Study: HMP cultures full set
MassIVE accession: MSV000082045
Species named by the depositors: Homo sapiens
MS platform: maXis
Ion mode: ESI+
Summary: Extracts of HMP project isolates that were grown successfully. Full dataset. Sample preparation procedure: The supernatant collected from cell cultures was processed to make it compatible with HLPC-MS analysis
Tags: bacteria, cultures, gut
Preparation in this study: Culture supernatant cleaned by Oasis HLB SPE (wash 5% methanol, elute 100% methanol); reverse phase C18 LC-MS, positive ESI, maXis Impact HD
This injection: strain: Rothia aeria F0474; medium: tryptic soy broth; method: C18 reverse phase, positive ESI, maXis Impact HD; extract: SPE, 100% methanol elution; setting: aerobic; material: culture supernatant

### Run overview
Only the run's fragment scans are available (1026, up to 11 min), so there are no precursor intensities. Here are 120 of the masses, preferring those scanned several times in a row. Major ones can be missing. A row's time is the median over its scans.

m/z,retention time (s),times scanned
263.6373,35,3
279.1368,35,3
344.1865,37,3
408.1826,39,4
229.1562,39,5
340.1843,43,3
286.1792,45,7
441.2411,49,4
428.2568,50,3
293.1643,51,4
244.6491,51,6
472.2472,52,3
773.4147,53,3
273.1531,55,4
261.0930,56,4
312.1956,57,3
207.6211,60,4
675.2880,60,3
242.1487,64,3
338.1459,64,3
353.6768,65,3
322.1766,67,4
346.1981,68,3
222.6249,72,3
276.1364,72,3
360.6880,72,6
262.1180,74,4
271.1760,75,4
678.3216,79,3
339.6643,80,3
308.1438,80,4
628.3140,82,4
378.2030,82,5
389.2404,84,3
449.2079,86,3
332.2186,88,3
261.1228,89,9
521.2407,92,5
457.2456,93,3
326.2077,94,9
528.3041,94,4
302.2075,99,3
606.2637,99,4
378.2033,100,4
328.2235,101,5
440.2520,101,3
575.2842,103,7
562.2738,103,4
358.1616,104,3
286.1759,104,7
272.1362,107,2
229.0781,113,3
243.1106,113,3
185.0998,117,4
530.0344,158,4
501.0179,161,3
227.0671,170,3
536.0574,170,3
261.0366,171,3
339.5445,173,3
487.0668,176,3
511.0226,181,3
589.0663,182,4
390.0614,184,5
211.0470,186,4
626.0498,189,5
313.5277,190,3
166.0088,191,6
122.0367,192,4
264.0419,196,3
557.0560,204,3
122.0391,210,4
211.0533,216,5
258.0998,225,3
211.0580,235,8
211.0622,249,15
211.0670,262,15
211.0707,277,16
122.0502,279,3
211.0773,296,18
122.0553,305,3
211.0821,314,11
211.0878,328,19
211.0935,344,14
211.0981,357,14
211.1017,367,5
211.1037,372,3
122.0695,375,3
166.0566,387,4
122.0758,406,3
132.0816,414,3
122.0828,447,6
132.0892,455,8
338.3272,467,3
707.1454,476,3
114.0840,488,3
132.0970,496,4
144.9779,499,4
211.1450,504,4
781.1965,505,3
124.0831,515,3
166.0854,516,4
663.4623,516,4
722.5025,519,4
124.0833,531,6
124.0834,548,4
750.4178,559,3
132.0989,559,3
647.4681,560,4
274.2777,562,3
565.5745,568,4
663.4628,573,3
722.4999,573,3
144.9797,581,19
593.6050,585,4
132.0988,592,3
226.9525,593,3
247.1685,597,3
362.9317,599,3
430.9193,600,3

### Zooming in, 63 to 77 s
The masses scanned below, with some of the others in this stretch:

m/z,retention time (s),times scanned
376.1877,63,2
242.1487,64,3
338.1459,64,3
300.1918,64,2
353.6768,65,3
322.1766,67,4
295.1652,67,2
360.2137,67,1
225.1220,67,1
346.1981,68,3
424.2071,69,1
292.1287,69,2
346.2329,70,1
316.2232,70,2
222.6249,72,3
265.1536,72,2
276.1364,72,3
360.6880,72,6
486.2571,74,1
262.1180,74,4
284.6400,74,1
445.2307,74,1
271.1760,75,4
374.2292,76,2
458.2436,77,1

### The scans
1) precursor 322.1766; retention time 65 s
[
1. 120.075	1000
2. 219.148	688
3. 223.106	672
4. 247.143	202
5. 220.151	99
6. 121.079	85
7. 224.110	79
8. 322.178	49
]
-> [M+H]+ of C16H23N3O4; probably Val-Phe-Gly, CC(C)C(N)C(=O)NC(Cc1ccccc1)C(=O)NCC(=O)O or a near isomer. Likely class: Polypeptides.
Peak assignments: m/z 322.178 C16H24N3O4+ precursor | m/z 247.143 C14H19N2O2+ (loss of C2H5NO2) | m/z 223.106 C11H15N2O3+ (loss of C5H9NO) | m/z 219.148 C13H19N2O+ | m/z 120.075 C3H10N3O2+

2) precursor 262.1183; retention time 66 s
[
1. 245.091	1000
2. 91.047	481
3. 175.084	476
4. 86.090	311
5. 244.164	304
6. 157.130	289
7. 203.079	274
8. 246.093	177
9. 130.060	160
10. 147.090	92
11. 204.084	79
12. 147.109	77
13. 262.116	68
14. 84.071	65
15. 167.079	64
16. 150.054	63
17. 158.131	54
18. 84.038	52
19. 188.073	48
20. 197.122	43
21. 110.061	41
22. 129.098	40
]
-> The ion is C13H16N3O3+. This scan alone may not settle the call. Some main peaks are unassigned, so the spectrum may be mixed.

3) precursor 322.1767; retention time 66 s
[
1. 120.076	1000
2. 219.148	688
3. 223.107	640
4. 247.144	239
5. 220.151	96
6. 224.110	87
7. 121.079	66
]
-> [M+H]+ of C16H23N3O4; probably Val-Phe-Gly, CC(C)C(N)C(=O)NC(Cc1ccccc1)C(=O)NCC(=O)O or a near isomer. Likely class: Polypeptides.
Peak assignments: m/z 247.144 C14H19N2O2+ (loss of C2H5NO2) | m/z 223.107 C11H15N2O3+ (loss of C5H9NO) | m/z 219.148 C13H19N2O+ | m/z 120.076 C3H10N3O2+

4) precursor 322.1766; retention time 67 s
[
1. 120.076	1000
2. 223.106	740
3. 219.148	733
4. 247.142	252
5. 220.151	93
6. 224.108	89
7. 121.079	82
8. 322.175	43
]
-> [M+H]+ of C16H23N3O4; probably Val-Phe-Gly, CC(C)C(N)C(=O)NC(Cc1ccccc1)C(=O)NCC(=O)O or a near isomer.
Peak assignments: m/z 247.142 C14H19N2O2+ (loss of C2H5NO2) | m/z 223.106 C11H15N2O3+ (loss of C5H9NO) | m/z 219.148 C13H19N2O+ | m/z 120.076 C3H10N3O2+

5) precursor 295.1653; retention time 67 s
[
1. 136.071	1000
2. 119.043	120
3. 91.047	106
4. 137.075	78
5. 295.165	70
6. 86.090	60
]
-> The ion is C15H23N2O4+. This scan alone may not settle the call. Some main peaks are unassigned, so the spectrum may be mixed.

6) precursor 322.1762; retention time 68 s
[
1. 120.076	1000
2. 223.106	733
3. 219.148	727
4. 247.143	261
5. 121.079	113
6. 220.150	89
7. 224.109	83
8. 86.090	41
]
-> [M+H]+ of C16H23N3O4; probably Val-Phe-Gly, CC(C)C(N)C(=O)NC(Cc1ccccc1)C(=O)NCC(=O)O or a near isomer.
Peak assignments: m/z 247.143 C14H19N2O2+ (loss of C2H5NO2) | m/z 223.106 C11H15N2O3+ (loss of C5H9NO) | m/z 219.148 C13H19N2O+ | m/z 120.076 C3H10N3O2+

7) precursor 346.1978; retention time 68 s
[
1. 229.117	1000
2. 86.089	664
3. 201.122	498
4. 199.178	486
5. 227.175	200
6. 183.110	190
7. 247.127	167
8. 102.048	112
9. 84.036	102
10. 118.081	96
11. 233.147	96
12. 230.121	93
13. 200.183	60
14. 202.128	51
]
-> Likely formula C15H27N3O6 ([M+H]+, ion C15H28N3O6+). This scan alone may not settle the call.
Peak assignments: m/z 247.127 C10H19N2O5+ (loss of C5H9NO) | m/z 229.117 C10H17N2O4+ | m/z 227.175 C12H23N2O2+ | m/z 201.122 C9H17N2O3+
Ranked candidates for C15H27N3O6 [M+H]+: Glu-Val-Val, CC(C)C(NC(=O)C(NC(=O)C(N)CCC(=O)O)C(C)C)C(=O)O: 30% | none of these: 70%

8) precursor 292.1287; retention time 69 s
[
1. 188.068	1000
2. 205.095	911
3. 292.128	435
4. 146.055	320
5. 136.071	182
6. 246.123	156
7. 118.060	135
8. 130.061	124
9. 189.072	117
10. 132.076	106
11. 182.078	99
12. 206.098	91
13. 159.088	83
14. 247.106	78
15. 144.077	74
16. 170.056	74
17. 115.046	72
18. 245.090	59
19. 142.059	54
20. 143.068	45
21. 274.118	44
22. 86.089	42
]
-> The ion is C14H18N3O4+.

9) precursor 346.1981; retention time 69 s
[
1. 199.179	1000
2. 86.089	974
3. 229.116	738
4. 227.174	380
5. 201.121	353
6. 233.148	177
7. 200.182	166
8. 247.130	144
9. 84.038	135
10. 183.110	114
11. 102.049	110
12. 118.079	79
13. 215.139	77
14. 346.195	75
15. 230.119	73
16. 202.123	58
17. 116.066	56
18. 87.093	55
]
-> Likely formula C15H27N3O6 ([M+H]+, ion C15H28N3O6+).
Peak assignments: m/z 346.195 C15H28N3O6+ precursor | m/z 247.130 C13H17N3O2+• | m/z 233.148 C10H21N2O4+ | m/z 229.116 C10H17N2O4+ | m/z 227.174 C12H23N2O2+ | m/z 215.139 C10H19N2O3+ | m/z 199.179 C11H23N2O+
Ranked candidates for C15H27N3O6 [M+H]+: Val-Glu-Val, CC(C)C(N)C(=O)NC(CCC(=O)O)C(=O)NC(C(=O)O)C(C)C: 8% | Glu-Val-Val, CC(C)C(NC(=O)C(NC(=O)C(N)CCC(=O)O)C(C)C)C(=O)O: 3% | none of these: 89%

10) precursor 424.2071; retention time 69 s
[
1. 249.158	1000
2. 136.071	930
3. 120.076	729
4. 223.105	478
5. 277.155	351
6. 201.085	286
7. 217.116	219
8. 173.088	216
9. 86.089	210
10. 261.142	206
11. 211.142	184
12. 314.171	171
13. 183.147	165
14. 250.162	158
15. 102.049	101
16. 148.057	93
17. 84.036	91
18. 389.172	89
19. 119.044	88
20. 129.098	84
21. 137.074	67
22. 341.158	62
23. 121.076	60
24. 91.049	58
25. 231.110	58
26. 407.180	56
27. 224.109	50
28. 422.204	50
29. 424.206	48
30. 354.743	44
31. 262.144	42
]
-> Tentatively Tyr-Leu-Glu, CC(C)CC(NC(=O)C(N)Cc1ccc(O)cc1)C(=O)NC(CCC(=O)O)C(=O)O or a related isomer (C20H29N3O7, [M+H]+).
Peak assignments: m/z 407.180 C20H27N2O7+ (loss of NH3) | m/z 389.172 C20H25N2O6+ (loss of H2O + NH3) | m/z 341.158 C17H25O7+ (loss of C3H5N3) | m/z 314.171 C14H24N3O5+ | m/z 277.155 C15H21N2O3+ | m/z 261.142 C11H21N2O5+ | m/z 249.158 C14H21N2O2+ | m/z 211.142 C11H19N2O2+ | m/z 201.085 C8H13N2O4+ | m/z 136.071 C3H10N3O3+ | m/z 121.076 C7H9N2+ | m/z 120.076 C3H10N3O2+ | m/z 119.044 C3H7N2O3+
Ranked candidates for C20H29N3O7 [M+H]+: Tyr-Leu-Glu, CC(C)CC(NC(=O)C(N)Cc1ccc(O)cc1)C(=O)NC(CCC(=O)O)C(=O)O: 36% | Tyr-Ile-Glu, CCC(C)C(NC(=O)C(N)Cc1ccc(O)cc1)C(=O)NC(CCC(=O)O)C(=O)O: 6% | none of these: 58%

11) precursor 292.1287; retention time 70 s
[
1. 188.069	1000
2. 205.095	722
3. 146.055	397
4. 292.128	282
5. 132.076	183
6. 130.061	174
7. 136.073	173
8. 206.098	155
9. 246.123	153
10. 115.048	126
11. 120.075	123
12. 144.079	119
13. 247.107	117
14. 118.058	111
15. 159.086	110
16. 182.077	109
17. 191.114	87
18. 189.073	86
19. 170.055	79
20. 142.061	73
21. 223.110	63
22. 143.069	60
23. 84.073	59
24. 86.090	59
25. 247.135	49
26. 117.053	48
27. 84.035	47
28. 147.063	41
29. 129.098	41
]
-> The ion is C14H18N3O4+. Likely class: Carboxylic acids and derivatives.
Peak assignments: m/z 292.128 C14H18N3O4+ precursor | m/z 247.107 C13H15N2O3+ (loss of CH3NO) | m/z 246.123 C13H16N3O2+ (loss of CH2O2) | m/z 205.095 C11H13N2O2+ (loss of C3H5NO2) | m/z 170.055 C6H8N3O3+ | m/z 146.055 C4H8N3O3+ | m/z 143.069 C7H11O3+ | m/z 142.061 C5H8N3O2+ | m/z 132.076 C4H10N3O2+ | m/z 130.061 C4H8N3O2+ | m/z 120.075 C3H10N3O2+ | m/z 117.053 C5H9O3+

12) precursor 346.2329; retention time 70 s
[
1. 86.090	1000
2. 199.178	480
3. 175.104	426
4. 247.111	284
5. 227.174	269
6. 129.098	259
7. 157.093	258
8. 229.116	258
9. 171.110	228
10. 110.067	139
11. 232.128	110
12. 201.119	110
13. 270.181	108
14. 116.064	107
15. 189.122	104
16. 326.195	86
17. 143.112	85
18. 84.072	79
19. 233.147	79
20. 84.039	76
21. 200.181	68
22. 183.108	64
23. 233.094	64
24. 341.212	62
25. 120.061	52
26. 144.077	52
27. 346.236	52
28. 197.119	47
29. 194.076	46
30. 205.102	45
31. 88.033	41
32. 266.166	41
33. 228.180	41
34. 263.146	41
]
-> Best ion formula, uncertain: C16H32N3O5+. This scan alone may not settle the call. Some main peaks are unassigned, so the spectrum may be mixed.

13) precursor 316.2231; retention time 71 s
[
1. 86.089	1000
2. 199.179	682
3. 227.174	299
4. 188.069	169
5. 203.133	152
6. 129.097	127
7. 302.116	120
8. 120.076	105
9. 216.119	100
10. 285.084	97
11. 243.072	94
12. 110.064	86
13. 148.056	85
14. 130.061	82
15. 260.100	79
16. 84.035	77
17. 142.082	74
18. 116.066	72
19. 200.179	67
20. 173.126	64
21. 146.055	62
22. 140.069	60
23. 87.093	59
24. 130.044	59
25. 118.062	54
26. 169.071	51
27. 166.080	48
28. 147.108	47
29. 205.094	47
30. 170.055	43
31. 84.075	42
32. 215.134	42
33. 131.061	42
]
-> Best ion formula, uncertain: C15H30N3O4+. This scan alone may not settle the call. Some main peaks are unassigned, so the spectrum may be mixed.

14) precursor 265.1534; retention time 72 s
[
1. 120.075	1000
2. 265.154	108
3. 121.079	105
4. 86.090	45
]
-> The ion is C14H21N2O3+. This scan alone may not settle the call. Some main peaks are unassigned, so the spectrum may be mixed.

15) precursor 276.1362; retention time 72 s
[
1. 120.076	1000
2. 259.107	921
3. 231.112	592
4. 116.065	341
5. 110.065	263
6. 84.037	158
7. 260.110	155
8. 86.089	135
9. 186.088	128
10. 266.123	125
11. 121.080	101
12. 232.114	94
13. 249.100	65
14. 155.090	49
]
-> Best ion formula, uncertain: C14H18N3O3+.
Peak assignments: m/z 259.107 C14H15N2O3+ (loss of NH3) | m/z 231.112 C13H15N2O2+ (loss of CH3NO) | m/z 120.076 C3H10N3O2+

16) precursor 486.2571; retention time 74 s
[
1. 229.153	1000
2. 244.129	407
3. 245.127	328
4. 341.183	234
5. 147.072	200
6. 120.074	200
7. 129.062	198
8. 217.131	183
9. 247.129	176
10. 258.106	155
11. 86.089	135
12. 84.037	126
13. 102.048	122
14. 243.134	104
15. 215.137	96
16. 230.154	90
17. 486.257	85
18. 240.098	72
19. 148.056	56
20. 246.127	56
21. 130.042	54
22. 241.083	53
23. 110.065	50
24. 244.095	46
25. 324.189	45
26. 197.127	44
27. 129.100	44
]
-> Best ion formula, uncertain: C21H36N5O8+. This scan alone may not settle the call.
Peak assignments: m/z 486.257 C21H36N5O8+ precursor | m/z 258.106 C10H16N3O5+ | m/z 247.129 C10H19N2O5+ | m/z 246.127 C18H16N+ | m/z 245.127 C14H17N2O2+ | m/z 244.129 C10H18N3O4+ | m/z 244.095 C14H14NO3+ | m/z 243.134 C11H19N2O4+ | m/z 241.083 C10H13N2O5+ | m/z 240.098 C10H14N3O4+ | m/z 229.153 C11H21N2O3+ | m/z 197.127 C10H17N2O2+

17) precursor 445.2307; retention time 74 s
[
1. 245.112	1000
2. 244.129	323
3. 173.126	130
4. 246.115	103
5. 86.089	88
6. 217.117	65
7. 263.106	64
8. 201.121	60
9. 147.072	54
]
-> Likely formula C19H32N4O8 ([M+H]+, ion C19H33N4O8+). This scan alone may not settle the call.
Peak assignments: m/z 245.112 C10H17N2O5+ | m/z 244.129 C10H18N3O4+ | m/z 217.117 C9H17N2O4+ | m/z 201.121 C9H17N2O3+

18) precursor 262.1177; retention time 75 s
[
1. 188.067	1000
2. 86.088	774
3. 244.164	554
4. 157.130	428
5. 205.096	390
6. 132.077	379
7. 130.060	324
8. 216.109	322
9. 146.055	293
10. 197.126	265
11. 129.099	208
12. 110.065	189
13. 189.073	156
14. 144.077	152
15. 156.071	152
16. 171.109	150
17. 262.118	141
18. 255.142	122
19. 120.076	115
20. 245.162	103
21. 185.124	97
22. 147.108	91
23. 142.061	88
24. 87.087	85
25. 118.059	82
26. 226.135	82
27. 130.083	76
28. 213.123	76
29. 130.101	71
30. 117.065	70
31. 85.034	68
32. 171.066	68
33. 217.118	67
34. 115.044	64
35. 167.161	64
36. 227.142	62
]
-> The ion is C13H16N3O3+. Some main peaks are unassigned, so the spectrum may be mixed.

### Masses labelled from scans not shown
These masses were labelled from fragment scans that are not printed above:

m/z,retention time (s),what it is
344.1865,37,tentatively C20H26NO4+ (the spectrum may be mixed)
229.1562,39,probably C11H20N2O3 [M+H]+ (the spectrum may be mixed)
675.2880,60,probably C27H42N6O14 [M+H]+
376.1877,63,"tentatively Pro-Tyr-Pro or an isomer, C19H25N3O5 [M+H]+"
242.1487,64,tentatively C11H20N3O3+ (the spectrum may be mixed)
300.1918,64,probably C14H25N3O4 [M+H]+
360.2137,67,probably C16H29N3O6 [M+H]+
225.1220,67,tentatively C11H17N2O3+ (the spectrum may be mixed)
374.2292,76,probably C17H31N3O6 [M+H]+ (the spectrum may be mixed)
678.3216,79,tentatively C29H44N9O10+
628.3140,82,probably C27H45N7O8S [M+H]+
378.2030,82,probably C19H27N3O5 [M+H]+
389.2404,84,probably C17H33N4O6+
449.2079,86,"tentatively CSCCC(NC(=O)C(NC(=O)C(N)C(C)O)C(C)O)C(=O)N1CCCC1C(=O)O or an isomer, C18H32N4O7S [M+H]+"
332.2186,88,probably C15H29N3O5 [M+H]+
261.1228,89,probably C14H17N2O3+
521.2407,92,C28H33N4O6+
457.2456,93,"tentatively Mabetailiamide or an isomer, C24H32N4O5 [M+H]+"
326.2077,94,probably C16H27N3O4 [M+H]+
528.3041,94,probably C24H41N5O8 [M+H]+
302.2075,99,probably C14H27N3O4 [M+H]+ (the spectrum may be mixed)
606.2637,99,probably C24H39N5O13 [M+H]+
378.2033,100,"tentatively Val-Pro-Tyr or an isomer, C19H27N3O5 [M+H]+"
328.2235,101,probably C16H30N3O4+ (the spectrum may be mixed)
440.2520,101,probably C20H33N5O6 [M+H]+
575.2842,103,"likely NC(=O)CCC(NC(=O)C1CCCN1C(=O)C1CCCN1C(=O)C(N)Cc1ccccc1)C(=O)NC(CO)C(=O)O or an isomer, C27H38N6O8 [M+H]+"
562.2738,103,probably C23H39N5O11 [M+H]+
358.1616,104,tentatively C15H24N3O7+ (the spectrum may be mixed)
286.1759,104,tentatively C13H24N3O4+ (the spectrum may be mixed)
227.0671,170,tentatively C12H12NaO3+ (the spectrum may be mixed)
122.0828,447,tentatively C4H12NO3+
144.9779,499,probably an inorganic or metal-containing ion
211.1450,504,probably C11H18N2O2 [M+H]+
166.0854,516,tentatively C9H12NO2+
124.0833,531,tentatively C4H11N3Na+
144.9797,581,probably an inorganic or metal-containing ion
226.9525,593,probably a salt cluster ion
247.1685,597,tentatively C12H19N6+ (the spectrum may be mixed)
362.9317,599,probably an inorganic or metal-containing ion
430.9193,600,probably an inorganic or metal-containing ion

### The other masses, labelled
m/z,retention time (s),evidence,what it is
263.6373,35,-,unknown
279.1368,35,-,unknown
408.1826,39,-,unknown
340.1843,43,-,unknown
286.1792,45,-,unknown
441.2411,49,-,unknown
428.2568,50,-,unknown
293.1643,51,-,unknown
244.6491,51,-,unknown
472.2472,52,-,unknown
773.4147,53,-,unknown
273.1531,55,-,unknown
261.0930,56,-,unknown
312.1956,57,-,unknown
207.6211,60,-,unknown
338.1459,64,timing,probably [M+K]+ of the molecule that gives 300.1918 (C14H25N3O4)
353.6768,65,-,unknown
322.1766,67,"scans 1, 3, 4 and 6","likely Val-Phe-Gly or an isomer, C16H23N3O4 [M+H]+"
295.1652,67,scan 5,probably C15H23N2O4+ (the spectrum may be mixed)
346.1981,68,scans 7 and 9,probably C15H27N3O6 [M+H]+
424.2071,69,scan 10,"tentatively Tyr-Leu-Glu or an isomer, C20H29N3O7 [M+H]+"
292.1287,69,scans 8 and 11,probably C14H18N3O4+
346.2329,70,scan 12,tentatively C16H32N3O5+ (the spectrum may be mixed)
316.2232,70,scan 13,tentatively C15H30N3O4+ (the spectrum may be mixed)
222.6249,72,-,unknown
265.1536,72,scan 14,probably C14H21N2O3+ (the spectrum may be mixed)
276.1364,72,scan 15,tentatively C14H18N3O3+
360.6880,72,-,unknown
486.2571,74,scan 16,tentatively C21H36N5O8+
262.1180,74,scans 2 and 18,probably C13H16N3O3+ (the spectrum may be mixed)
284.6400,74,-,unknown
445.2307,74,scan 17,probably C19H32N4O8 [M+H]+
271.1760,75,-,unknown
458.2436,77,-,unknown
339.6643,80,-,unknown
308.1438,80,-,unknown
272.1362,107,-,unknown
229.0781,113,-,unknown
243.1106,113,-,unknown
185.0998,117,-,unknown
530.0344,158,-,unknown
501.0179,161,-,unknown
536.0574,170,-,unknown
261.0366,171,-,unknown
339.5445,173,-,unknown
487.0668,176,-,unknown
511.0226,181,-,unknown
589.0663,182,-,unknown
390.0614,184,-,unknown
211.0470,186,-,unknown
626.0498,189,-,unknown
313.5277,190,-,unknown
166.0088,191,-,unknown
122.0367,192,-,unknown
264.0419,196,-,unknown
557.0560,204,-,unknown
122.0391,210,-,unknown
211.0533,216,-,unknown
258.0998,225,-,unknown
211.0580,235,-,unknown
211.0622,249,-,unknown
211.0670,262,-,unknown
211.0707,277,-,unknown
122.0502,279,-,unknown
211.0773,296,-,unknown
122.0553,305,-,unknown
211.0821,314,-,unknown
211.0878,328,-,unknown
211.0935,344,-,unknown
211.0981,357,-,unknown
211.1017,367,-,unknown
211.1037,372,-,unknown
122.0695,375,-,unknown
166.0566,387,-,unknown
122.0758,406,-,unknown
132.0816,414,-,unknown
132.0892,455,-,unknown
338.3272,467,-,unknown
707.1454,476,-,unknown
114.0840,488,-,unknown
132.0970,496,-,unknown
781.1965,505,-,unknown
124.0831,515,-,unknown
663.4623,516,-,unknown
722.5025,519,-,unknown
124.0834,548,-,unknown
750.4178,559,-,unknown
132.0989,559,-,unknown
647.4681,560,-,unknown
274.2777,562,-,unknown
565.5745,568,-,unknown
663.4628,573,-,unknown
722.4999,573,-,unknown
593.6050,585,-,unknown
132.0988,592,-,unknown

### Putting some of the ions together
- At 64 s, 2 masses probably come from one molecule, C14H25N3O4: 300.1918 [M+H]+ and 338.1459 [M+K]+.